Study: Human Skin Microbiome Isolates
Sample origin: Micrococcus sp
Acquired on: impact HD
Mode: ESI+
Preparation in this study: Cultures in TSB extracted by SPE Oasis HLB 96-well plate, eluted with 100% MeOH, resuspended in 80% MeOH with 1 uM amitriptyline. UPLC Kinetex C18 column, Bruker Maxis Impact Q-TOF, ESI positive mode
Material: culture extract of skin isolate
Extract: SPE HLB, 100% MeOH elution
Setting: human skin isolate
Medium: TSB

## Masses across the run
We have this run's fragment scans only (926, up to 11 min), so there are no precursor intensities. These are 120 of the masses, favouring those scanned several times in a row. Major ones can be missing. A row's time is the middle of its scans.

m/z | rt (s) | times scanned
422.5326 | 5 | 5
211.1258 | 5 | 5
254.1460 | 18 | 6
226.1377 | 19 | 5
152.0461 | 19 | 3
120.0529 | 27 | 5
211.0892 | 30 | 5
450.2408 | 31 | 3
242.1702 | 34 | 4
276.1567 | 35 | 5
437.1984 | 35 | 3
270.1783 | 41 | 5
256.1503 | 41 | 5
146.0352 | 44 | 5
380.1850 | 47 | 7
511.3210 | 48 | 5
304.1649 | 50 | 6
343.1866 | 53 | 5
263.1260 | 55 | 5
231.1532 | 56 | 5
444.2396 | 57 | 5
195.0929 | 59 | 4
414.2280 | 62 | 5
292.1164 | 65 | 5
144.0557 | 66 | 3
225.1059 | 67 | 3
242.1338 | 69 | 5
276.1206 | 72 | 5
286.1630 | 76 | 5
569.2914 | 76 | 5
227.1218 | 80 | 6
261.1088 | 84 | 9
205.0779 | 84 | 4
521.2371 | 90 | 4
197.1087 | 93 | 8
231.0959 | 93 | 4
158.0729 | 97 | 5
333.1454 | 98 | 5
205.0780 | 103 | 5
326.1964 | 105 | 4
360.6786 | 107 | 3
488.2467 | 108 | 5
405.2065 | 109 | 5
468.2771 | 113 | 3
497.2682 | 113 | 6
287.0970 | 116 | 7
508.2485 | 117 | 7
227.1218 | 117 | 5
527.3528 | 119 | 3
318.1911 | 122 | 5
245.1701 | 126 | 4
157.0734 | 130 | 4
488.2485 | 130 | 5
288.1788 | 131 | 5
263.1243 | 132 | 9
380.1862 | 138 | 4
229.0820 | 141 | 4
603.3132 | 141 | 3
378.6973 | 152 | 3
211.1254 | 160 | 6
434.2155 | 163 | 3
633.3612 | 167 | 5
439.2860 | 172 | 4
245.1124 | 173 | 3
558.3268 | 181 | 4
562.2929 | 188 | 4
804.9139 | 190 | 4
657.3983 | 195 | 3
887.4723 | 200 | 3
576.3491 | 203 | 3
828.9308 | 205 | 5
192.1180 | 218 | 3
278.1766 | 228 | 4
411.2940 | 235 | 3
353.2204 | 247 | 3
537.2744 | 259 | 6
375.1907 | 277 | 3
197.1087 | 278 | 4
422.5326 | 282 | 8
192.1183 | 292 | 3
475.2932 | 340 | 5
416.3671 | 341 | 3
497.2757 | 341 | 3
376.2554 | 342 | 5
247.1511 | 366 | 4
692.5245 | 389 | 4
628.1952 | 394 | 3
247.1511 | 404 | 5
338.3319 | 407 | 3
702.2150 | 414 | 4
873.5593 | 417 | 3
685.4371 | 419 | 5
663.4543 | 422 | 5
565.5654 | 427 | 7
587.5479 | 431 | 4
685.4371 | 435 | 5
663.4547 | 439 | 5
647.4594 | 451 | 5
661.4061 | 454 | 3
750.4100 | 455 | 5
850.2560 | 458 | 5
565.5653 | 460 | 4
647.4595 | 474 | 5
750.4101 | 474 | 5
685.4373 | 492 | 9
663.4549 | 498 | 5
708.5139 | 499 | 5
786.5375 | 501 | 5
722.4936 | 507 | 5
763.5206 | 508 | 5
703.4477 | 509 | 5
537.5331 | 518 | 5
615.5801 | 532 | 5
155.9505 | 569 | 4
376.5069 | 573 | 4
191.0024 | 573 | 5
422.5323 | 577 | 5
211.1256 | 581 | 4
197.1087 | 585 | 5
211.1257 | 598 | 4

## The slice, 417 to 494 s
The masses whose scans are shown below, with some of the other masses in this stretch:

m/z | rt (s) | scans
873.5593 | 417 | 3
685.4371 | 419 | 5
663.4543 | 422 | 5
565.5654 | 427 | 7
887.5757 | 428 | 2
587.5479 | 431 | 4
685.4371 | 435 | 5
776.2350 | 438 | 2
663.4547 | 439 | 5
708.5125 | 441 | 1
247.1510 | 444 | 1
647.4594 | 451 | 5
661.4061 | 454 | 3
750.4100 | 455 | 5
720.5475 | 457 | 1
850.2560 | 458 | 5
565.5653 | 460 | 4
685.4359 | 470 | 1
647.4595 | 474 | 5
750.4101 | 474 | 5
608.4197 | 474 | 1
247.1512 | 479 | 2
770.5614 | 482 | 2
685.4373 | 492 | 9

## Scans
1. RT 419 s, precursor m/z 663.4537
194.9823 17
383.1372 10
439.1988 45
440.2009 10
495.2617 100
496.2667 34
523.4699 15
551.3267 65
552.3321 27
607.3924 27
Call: Ion formula C42H64O4P+; adduct and structure open. A better scan would help confirm this.

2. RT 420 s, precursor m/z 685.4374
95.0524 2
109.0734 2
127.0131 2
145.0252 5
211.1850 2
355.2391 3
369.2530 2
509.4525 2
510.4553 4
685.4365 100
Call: Ion formula C42H63NaO4P+; adduct and structure open. This ion alone may not settle the call.

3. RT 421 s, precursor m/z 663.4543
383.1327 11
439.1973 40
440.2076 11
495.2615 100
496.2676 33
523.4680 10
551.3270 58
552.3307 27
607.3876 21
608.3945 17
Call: Ion formula C42H64O4P+; adduct and structure open. A better scan would help confirm this.

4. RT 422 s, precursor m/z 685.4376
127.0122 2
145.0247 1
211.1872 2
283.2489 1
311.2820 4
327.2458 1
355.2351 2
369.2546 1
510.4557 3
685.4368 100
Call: Tentative composition C37H67O7P2+. A better scan would help confirm this.

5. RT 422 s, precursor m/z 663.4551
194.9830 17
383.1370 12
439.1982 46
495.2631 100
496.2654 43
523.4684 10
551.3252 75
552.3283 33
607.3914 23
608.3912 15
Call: Ion formula C42H64O4P+; adduct and structure open. A better scan would help confirm this.

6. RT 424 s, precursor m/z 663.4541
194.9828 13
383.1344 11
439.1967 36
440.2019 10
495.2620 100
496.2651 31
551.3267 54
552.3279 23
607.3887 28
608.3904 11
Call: Ion formula C42H64O4P+; adduct and structure open. A better scan would help confirm this.

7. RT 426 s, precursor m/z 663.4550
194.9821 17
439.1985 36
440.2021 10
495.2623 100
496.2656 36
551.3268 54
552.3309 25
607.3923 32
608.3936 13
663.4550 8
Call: Ion formula C42H64O4P+; adduct and structure open. A better scan would help confirm this.

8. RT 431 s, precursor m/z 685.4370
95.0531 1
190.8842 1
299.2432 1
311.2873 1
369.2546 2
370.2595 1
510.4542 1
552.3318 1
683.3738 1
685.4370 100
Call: Tentative composition C37H67O7P2+. A better scan would help confirm this.

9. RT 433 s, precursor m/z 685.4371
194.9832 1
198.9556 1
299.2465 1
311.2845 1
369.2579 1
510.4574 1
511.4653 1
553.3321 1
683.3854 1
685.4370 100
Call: Tentative composition C37H67O7P2+. A better scan would help confirm this.

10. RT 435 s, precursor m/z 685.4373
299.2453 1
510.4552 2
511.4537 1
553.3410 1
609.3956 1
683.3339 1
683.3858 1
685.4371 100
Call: Tentative composition C37H67O7P2+. A better scan would help confirm this.

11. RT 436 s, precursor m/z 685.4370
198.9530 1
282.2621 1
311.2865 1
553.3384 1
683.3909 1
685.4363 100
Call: Tentative composition C37H67O7P2+. A better scan would help confirm this.

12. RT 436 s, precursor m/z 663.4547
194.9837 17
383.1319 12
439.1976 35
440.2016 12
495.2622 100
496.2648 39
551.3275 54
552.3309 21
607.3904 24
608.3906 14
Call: Ion formula C42H64O4P+; adduct and structure open. A better scan would help confirm this.

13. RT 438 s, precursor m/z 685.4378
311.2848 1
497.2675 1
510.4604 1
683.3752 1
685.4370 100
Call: Tentative composition C37H67O7P2+. A better scan would help confirm this.

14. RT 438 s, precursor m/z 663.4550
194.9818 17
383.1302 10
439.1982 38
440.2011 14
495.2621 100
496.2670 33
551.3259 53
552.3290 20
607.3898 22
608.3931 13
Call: Ion formula C42H64O4P+; adduct and structure open. A better scan would help confirm this.

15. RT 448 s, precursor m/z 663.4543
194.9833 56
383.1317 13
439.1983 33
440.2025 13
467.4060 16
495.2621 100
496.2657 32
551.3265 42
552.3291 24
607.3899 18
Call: Ion formula C42H64O4P+; adduct and structure open. A better scan would help confirm this.

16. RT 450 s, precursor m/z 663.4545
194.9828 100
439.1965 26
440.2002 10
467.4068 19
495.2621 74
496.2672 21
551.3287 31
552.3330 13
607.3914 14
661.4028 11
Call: Tentative composition C42H64O4P+.

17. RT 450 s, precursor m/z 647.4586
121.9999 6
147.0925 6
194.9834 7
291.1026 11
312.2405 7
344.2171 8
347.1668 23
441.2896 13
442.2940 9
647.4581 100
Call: Tentative composition C42H64O3P+. A better scan would help confirm this.

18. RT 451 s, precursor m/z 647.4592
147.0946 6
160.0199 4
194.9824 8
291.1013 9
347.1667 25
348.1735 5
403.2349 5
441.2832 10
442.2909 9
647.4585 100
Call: Ion formula C42H64O3P+; adduct and structure open. A better scan would help confirm this.

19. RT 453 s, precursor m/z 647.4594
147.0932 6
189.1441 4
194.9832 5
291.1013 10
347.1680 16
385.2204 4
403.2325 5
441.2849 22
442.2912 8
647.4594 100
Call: Ion formula C42H64O3P+; adduct and structure open. A better scan would help confirm this.

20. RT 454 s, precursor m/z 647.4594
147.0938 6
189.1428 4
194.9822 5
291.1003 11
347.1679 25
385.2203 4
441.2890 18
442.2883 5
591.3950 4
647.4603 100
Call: Ion formula C42H64O3P+; adduct and structure open. A better scan would help confirm this.

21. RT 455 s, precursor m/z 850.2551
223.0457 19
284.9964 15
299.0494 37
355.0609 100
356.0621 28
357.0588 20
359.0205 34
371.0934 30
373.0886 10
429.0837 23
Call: Tentative composition C42H44NO18+. This ion alone may not settle the call.
Peaks:
- 223.0457 C7H11O8+
- 284.9964 C6H7NO12+•
- 429.0837 C24H15NO7+•

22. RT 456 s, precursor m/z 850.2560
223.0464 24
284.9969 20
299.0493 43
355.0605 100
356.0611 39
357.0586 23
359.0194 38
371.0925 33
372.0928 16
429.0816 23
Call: Tentative composition C42H44NO18+. This ion alone may not settle the call.
Peaks:
- 284.9969 C6H7NO12+•
- 371.0925 C23H15O5+
- 372.0928 C15H18NO10+
- 429.0816 C21H17O10+

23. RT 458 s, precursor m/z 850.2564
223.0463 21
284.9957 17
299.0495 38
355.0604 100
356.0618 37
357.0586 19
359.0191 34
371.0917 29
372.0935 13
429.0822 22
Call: Tentative composition C42H44NO18+. This ion alone may not settle the call.
Peaks:
- 284.9957 C6H7NO12+•
- 371.0917 C23H15O5+
- 429.0822 C21H17O10+

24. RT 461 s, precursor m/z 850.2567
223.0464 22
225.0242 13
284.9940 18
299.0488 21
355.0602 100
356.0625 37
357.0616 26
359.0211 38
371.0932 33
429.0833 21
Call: Tentative composition C42H44NO18+. This ion alone may not settle the call.
Peaks:
- 225.0242 C6H9O9+
- 357.0616 C18H13O8+
- 429.0833 C24H15NO7+•

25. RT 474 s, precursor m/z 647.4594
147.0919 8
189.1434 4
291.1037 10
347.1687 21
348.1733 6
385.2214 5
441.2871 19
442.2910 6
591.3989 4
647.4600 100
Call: Tentative composition C42H64O3P+. The call may need more than this one scan.

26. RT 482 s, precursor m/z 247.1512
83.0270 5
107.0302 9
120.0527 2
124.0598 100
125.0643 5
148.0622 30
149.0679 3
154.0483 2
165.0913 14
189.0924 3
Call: No annotation.

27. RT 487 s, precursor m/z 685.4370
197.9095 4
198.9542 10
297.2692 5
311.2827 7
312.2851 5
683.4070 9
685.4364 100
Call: Tentative composition C42H63NaO4P+. This ion alone may not settle the call.

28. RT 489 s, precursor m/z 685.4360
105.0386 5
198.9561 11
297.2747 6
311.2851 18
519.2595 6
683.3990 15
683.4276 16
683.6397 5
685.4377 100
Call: Tentative composition C42H63NaO4P+. This ion alone may not settle the call.

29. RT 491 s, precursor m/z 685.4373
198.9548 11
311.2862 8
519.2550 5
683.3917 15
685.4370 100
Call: Ion formula C42H63NaO4P+; adduct and structure open. This ion alone may not settle the call.

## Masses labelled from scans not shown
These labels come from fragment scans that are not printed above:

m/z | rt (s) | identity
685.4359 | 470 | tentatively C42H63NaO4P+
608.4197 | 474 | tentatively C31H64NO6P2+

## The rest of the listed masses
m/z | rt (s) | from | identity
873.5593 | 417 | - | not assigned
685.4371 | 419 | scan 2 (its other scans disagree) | probably C42H63NaO4P+
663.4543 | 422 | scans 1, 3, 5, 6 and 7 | probably C42H64O4P+
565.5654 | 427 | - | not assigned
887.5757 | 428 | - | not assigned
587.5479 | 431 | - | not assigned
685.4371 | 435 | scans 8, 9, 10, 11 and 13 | tentatively C37H67O7P2+
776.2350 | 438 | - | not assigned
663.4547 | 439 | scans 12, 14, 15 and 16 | probably C42H64O4P+
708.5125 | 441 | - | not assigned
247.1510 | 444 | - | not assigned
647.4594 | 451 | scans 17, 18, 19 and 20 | tentatively C42H64O3P+
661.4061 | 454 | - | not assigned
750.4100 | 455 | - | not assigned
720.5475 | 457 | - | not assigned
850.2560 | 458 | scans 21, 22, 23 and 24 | tentatively C42H44NO18+
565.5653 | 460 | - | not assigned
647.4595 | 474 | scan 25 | tentatively C42H64O3P+
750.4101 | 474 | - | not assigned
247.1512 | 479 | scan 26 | not assigned
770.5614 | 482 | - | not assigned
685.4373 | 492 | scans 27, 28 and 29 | tentatively C42H63NaO4P+